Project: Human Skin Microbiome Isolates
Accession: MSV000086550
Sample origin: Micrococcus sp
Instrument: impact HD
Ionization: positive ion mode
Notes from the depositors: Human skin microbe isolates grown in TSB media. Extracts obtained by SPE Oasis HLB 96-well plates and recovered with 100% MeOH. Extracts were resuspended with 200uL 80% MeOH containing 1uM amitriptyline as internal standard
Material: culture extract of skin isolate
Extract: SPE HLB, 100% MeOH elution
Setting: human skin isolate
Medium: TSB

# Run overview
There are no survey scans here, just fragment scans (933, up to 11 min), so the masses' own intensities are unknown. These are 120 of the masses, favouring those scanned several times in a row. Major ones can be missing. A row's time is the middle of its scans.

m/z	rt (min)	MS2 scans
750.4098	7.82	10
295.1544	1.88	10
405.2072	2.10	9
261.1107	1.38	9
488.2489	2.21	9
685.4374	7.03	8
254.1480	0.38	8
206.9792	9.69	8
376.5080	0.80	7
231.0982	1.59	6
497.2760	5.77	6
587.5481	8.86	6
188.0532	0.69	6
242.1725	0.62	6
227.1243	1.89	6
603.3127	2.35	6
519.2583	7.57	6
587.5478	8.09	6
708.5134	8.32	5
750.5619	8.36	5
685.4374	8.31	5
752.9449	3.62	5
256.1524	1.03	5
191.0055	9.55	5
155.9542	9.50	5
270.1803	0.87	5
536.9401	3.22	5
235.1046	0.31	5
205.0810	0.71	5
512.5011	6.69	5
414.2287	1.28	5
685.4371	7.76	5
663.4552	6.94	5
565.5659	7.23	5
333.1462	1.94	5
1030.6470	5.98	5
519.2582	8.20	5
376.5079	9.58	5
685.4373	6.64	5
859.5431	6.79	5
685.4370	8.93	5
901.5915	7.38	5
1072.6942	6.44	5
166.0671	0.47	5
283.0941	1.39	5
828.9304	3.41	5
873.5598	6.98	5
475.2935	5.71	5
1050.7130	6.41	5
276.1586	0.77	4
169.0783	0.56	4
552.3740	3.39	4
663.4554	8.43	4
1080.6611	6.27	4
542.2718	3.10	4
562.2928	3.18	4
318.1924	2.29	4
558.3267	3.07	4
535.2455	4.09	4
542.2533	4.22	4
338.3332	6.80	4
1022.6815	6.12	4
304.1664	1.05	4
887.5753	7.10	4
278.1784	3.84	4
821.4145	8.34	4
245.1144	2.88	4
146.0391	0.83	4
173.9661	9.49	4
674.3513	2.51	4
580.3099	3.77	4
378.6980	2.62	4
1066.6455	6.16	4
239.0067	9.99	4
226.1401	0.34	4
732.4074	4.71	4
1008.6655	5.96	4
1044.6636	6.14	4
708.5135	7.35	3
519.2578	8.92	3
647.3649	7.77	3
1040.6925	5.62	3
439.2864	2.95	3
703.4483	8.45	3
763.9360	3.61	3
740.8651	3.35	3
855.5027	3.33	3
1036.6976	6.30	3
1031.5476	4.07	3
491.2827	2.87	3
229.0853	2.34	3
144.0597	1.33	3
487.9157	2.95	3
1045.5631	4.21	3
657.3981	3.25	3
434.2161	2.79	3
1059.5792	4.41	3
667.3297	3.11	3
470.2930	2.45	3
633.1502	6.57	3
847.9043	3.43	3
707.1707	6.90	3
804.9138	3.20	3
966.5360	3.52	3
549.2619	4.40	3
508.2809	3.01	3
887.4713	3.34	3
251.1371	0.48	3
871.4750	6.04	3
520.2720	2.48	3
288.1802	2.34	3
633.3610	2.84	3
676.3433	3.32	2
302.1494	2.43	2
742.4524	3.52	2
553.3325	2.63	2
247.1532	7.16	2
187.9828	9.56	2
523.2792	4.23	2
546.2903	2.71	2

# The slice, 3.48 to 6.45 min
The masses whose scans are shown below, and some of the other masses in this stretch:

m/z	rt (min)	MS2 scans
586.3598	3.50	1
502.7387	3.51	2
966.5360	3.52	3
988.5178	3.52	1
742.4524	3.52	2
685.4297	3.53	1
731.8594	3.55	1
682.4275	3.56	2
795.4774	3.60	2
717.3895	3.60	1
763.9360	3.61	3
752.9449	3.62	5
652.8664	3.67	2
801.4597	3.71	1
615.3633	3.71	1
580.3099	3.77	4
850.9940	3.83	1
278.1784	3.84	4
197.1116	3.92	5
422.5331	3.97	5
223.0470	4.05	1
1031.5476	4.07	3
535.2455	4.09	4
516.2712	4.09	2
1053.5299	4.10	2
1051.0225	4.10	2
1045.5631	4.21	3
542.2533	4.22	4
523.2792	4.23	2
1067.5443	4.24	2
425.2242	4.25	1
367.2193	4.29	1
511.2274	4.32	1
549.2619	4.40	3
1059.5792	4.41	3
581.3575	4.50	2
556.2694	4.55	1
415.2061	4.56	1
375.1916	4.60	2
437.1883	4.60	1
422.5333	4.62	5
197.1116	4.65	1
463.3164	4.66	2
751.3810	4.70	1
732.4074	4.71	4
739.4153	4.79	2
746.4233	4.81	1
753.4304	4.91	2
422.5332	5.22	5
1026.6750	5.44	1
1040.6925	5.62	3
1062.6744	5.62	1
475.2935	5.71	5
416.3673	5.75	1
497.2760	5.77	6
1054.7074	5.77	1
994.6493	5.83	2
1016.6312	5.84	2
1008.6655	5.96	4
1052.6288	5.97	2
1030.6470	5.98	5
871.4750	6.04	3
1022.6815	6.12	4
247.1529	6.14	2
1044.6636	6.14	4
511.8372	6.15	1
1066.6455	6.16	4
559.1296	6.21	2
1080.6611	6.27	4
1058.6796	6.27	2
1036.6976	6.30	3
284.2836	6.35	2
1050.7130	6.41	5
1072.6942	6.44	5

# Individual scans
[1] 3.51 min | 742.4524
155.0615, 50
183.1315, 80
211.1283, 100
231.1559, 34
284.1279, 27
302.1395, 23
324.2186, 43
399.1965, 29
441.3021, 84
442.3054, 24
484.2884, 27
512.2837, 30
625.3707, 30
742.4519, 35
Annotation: Best ion formula, uncertain: C38H60N7O8+. This spectrum alone may not be enough to confirm it.
Structure candidates for C38H59N7O8 [M+H]+, most likely first:
- CCC(C)C(NC(=O)C(NC(=O)C1CCCN1C(=O)C(Cc1ccccc1)NC(=O)C1CCCN1C(=O)CN)C(C)CC)C(=O)NC(C(=O)O)C(C)C, p=0.11
- CCC(C)C(NC(=O)C1CCCN1C(=O)C(Cc1ccccc1)NC(=O)C1CCCN1C(=O)CN)C(=O)NC(CC(C)C)C(=O)NC(C(=O)O)C(C)C, p=0.06
- other, p=0.83
Annotated peaks:
- 742.4519 C38H60N7O8+ (precursor)
- 625.3707 C33H49N6O6+ loss of C5H11NO2
- 512.2837 C22H38N7O7+
- 484.2884 C21H38N7O6+
- 399.1965 C27H27O3+
- 324.2186 C19H26N5+
- 284.1279 C17H18NO3+
- 231.1559 C8H19N6O2+
- 211.1283 C7H19N2O5+

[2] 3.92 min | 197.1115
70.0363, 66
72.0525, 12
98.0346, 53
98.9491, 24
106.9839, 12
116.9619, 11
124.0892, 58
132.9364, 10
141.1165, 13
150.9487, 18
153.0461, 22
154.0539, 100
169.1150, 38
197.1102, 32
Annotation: No annotation.

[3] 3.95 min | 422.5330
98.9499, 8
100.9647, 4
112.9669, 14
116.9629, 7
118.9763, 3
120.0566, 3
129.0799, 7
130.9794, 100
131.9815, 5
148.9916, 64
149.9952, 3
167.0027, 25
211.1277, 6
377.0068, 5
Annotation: Reads as inorganic or metal-containing ion.

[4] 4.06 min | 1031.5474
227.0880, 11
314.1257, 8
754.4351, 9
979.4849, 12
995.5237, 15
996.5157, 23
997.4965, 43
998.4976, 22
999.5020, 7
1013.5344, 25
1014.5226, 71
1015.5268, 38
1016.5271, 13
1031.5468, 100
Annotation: Mass differences fit H2O to 1013.5344, 2 H2O to 995.5237.

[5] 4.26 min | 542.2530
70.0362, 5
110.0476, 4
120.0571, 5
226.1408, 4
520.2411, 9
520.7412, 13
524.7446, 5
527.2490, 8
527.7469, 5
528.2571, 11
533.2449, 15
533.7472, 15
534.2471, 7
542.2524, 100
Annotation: No confident match or formula.

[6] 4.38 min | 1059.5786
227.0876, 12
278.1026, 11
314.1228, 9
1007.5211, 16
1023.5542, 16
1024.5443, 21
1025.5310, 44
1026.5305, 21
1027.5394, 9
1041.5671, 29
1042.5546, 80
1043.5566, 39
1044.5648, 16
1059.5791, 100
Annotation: Mass differences fit H2O to 1041.5671, 2 H2O to 1023.5542.

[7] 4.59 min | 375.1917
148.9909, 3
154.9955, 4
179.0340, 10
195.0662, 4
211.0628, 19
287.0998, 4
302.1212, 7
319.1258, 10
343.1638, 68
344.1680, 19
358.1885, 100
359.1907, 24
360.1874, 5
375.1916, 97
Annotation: Best ion formula, uncertain: C20H27N2O5+. This ion alone may not settle the call.

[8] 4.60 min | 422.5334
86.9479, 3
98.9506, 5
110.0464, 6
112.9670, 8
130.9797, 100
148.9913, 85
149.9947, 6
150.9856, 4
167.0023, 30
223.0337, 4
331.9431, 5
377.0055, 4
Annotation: Reads as inorganic or metal-containing ion.

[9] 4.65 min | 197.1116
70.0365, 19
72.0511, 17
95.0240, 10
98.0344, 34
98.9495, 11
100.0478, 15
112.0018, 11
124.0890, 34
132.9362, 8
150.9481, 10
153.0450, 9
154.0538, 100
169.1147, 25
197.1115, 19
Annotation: Unknown.

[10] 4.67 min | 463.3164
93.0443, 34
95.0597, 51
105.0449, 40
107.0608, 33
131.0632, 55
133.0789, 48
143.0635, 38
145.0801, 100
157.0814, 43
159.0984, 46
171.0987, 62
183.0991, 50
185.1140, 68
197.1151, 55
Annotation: Low-mass fragments fit 107.0608 C6H7N2+, 105.0449 C6H5N2+, 93.0443 C5H5N2+.

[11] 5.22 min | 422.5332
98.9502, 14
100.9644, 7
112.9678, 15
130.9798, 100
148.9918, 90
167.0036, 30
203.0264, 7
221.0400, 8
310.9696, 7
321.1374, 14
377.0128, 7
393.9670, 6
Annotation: Reads as inorganic or metal-containing ion.

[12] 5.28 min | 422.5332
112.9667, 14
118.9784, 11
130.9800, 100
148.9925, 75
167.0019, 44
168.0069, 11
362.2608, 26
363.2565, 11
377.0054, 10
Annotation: Reads as inorganic or metal-containing ion.

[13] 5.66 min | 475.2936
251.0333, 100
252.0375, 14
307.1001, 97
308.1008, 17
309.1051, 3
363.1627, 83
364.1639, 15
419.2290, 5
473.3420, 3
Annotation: Best ion formula, uncertain: C26H35N8O+. This ion alone may not settle the call. Much of the strong signal is not assigned to this ion.

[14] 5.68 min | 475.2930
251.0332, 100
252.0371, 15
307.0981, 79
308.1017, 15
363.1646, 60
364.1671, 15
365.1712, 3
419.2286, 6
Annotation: Best ion formula, uncertain: C26H35N8O+. This ion alone may not settle the call.

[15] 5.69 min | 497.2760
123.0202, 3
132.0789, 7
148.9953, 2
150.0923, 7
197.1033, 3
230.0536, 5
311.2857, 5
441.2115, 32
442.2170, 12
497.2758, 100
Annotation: Best ion formula, uncertain: C26H34N8NaO+. A better scan would help confirm this.
Annotated peaks:
- 497.2758 C26H34N8NaO+ (precursor)
- 441.2115 C22H26N8NaO+ loss of C4H8
- 150.0923 C9H12NO+
- 132.0789 C7H11NNa+

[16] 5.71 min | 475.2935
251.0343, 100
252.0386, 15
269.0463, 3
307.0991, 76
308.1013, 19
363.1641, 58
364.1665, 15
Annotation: Best ion formula, uncertain: C26H35N8O+. This ion alone may not settle the call.

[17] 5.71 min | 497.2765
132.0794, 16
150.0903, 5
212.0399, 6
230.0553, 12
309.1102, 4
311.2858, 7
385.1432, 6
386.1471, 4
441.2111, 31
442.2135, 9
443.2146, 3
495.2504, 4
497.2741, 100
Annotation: Best ion formula, uncertain: C26H34N8NaO+. A better scan would help confirm this.

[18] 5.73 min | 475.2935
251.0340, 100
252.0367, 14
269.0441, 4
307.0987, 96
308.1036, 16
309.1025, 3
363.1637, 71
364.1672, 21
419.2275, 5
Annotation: Best ion formula, uncertain: C26H35N8O+. This ion alone may not settle the call. Much of the strong signal is not assigned to this ion.

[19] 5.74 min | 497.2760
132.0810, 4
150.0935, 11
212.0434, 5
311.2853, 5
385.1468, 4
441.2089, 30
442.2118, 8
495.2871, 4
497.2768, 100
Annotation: Best ion formula, uncertain: C26H34N8NaO+. A better scan would help confirm this.

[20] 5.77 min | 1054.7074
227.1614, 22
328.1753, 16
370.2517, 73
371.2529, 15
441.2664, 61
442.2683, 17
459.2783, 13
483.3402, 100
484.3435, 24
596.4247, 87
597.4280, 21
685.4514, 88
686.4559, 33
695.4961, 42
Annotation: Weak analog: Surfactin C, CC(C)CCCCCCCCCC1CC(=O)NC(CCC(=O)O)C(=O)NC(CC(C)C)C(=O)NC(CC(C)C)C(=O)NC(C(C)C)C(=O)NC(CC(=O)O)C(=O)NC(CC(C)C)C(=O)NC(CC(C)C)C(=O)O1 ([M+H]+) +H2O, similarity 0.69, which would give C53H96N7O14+.

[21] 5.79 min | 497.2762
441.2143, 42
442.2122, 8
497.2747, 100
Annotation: Best ion formula, uncertain: C27H37N4O5+. A better scan would help confirm this.
Annotated peaks:
- 497.2747 C27H37N4O5+ (precursor)
- 441.2143 C23H29N4O5+ loss of C4H8

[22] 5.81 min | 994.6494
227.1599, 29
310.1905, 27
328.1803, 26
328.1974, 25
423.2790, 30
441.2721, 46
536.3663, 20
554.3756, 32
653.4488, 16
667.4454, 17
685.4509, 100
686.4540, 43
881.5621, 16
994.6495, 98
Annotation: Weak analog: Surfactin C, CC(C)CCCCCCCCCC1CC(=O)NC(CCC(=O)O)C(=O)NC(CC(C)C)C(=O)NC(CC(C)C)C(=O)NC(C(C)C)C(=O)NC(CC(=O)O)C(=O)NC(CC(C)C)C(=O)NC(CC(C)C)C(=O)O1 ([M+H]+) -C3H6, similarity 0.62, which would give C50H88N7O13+.

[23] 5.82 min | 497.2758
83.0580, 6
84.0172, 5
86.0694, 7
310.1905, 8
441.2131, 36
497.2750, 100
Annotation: Best ion formula, uncertain: C27H37N4O5+. A better scan would help confirm this.
Annotated peaks:
- 497.2750 C27H37N4O5+ (precursor)
- 441.2131 C23H29N4O5+ loss of C4H8
- 310.1905 C19H24N3O+ loss of C8H13NO4

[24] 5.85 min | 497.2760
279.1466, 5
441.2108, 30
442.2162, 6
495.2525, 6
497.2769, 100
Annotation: Best ion formula, uncertain: C27H37N4O5+. A better scan would help confirm this.

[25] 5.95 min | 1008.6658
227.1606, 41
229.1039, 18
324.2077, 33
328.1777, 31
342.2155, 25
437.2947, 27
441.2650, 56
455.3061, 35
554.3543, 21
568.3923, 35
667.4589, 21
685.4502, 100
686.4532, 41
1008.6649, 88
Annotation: No annotation.

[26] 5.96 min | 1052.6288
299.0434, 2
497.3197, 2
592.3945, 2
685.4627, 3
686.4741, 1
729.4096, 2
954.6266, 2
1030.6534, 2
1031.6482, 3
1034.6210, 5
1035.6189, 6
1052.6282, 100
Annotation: Best ion formula, uncertain: C54H90N3O17+.

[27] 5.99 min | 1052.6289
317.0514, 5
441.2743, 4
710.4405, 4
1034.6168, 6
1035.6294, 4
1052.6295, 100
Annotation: Best ion formula, uncertain: C54H90N3O17+.
Structure candidates for C54H89N3O17 [M+H]+, most likely first:
- COC(=O)C1C(O)CC2(O)CC(O)CC(O)C(O)CCC(O)CC(O)CC(=O)OC(C)C(C)C(O)C(C)C=CC=CC=CC=CC=CC=CC=CC(OC3OC(C)C(O)C(N(CCCN)CCCN)C3O)CC1O2, p=0.40
- other, p=0.60
Annotated peaks:
- 1052.6295 C54H90N3O17+ (precursor)
- 1034.6168 C54H88N3O16+ loss of H2O
- 710.4405 C42H62O9+•
- 441.2743 C26H37N2O4+
- 317.0514 C12H13O10+

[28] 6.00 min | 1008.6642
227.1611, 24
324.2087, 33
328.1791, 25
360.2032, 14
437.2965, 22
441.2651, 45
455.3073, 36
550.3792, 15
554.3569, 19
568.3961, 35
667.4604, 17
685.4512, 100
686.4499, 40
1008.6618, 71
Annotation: Formula C51H89N7O13 ([M+H]+), rings plus double bonds: 11. No structure assigned.
Annotated peaks:
- 1008.6618 C51H90N7O13+ (precursor)
- 686.4499 C37H60N5O7+
- 441.2651 C28H33N4O+
- 360.2032 C18H26N5O3+
- 328.1791 C19H24N2O3+•
- 324.2087 C22H28O2+•
- 227.1611 C9H19N6O+

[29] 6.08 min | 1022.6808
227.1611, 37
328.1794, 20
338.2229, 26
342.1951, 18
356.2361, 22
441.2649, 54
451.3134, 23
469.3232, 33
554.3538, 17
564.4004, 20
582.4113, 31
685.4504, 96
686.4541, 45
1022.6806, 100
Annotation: C52H92N7O13+ fits the precursor's mass; [M+H]+ of C52H91N7O13. Structure not assigned.
Annotated peaks:
- 1022.6806 C52H92N7O13+ (precursor)
- 469.3232 C20H45N4O8+
- 451.3134 C20H43N4O7+
- 356.2361 C26H30N+
- 338.2229 C21H28N3O+
- 227.1611 C9H19N6O+

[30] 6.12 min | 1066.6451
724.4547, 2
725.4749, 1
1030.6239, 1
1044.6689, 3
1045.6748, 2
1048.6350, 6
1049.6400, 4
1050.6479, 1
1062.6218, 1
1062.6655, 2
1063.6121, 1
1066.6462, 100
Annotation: Elutes with scan 29, and the two masses fit one molecule, C52H91N7O13, as [M+H]+ there and [M+2Na-H]+ here. Without that clue: Mass differences fit H2O to 1048.6350, 2 H2O to 1030.6239.

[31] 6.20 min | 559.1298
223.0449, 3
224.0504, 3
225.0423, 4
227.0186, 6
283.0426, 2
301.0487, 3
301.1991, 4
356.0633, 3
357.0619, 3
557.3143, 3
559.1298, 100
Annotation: Best ion formula, uncertain: C26H25ClN6NaO3S+. A better scan would help confirm this.
Structure candidates for C26H25ClN6O3S [M+Na]+, most likely first:
- N#CCCN(C1CCCC1)S(=O)(=O)c1ccc(Nc2ncc3c(n2)-c2ccc(Cl)cc2NC(=O)C3)cc1, p=0.08
- [C-]#[N+]CCN(C1CCCC1)S(=O)(=O)c1ccc(Nc2ncc3c(n2)-c2ccc(Cl)cc2NC(=O)C3)cc1, p=0.03
- other, p=0.89
Annotated peaks:
- 559.1298 C26H25ClN6NaO3S+ (precursor)
- 357.0619 C17H11ClN6Na+
- 283.0426 C16H11O3S+
- 227.0186 C7H9ClN2NaO3+

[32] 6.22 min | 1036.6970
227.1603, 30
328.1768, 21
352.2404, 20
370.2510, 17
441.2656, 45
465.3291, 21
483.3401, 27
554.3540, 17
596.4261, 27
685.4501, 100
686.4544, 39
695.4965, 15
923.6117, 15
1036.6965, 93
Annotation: Tentative: Surfactin C (C53H93N7O13, [M+H]+), C1(=O)OC(CCCCCCCCCC(C)C)CC(=O)NC(CCC(=O)O)C(=O)NC(CC(C)C)C(=O)NC(CC(C)C)C(=O)NC(C(C)C)C(=O)NC(CC(=O)O)C(=O)NC(CC(C)C)C(=O)NC1CC(C)C, or a close isomer. Branching and double-bond position are not determined by this spectrum.
Annotated peaks:
- 1036.6965 C53H94N7O13+ (precursor)
- 923.6117 C52H83N4O10+
- 596.4261 C32H58N3O7+
- 465.3291 C21H45N4O7+

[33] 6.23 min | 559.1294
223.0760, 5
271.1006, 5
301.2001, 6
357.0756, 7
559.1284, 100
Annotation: Best ion formula, uncertain: C26H25ClN6NaO3S+. A better scan would help confirm this.

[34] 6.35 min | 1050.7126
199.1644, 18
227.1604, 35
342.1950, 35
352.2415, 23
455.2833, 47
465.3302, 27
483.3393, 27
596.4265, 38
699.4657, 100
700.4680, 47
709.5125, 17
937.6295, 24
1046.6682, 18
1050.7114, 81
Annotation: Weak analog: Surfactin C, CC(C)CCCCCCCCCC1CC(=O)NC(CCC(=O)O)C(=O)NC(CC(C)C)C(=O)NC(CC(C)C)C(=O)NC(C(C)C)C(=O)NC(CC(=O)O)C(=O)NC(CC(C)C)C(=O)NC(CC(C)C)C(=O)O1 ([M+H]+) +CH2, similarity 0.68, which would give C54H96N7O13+.

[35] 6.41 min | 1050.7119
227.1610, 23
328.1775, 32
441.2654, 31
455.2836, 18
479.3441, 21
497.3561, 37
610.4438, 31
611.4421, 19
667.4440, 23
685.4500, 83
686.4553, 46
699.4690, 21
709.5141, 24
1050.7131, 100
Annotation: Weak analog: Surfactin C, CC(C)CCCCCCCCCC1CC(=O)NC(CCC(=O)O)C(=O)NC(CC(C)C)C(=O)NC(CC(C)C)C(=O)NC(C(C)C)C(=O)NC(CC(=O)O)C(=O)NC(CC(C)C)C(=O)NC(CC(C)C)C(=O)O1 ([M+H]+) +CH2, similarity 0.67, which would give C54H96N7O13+.

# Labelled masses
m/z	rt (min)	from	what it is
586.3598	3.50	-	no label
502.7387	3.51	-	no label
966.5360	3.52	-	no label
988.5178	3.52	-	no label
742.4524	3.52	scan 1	tentatively C38H60N7O8+
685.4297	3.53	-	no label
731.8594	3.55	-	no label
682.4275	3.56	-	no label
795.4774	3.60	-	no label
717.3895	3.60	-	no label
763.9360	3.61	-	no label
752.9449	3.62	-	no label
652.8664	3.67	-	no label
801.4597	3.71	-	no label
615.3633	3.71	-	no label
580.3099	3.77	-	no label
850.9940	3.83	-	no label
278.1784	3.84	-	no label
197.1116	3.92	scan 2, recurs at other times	no label (perhaps background, or a peak's tail)
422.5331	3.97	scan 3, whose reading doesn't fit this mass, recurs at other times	no label (perhaps background, or a peak's tail)
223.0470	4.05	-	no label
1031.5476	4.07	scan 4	no label
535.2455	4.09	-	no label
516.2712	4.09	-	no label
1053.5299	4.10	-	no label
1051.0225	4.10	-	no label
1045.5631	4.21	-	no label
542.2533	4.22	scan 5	no label
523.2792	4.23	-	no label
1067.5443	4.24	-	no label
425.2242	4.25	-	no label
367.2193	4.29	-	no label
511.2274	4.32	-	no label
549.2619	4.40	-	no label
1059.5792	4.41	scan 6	no label
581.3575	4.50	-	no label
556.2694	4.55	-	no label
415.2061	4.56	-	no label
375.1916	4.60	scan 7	tentatively C20H27N2O5+
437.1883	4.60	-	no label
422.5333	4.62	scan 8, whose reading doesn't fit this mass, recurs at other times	no label (perhaps background, or a peak's tail)
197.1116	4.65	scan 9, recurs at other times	no label (perhaps background, or a peak's tail)
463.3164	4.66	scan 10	no label
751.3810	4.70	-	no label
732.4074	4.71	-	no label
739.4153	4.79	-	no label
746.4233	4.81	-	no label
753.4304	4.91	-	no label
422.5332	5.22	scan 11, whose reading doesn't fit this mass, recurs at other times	no label (perhaps background, or a peak's tail)
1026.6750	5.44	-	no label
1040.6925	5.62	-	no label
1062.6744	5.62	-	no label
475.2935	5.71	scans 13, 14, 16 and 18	tentatively C26H35N8O+ (the spectrum may be mixed)
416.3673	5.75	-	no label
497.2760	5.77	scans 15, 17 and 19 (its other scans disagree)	tentatively C26H34N8NaO+
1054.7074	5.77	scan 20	no label
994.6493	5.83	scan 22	no label
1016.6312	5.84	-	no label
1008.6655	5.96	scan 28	probably C51H89N7O13 [M+H]+
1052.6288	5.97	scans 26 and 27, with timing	tentatively C54H90N3O17+, though it may just be [M+2Na-H]+ of the molecule that gives 1008.6655 (C51H89N7O13)
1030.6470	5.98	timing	probably [M+Na]+ of the molecule that gives 1008.6655 (C51H89N7O13)
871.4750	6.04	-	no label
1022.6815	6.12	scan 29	probably C52H91N7O13 [M+H]+
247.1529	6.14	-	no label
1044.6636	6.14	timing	probably [M+Na]+ of the molecule that gives 1022.6815 (C52H91N7O13)
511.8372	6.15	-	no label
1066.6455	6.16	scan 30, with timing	probably [M+2Na-H]+ of the molecule that gives 1022.6815 (C52H91N7O13)
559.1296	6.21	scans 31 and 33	tentatively C26H25ClN6NaO3S+
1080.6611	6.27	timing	probably [M+2Na-H]+ of the molecule that gives 1036.6976 (tentatively Surfactin C or an isomer)
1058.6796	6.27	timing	probably [M+Na]+ of the molecule that gives 1036.6976 (tentatively Surfactin C or an isomer)
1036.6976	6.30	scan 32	tentatively Surfactin C or an isomer, C53H93N7O13 [M+H]+
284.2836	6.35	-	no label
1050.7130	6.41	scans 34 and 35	no label
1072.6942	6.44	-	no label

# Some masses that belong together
- At 5.96 min, 2 masses probably come from one molecule, C51H89N7O13: 1008.6655 [M+H]+ and 1030.6470 [M+Na]+.
- At 6.12 min, 3 masses probably come from one molecule, C52H91N7O13: 1022.6815 [M+H]+, 1044.6636 [M+Na]+ and 1066.6455 [M+2Na-H]+.
- At 6.30 min, 3 masses probably come from one molecule, tentatively Surfactin C or an isomer (C53H93N7O13): 1036.6976 [M+H]+, 1058.6796 [M+Na]+ and 1080.6611 [M+2Na-H]+.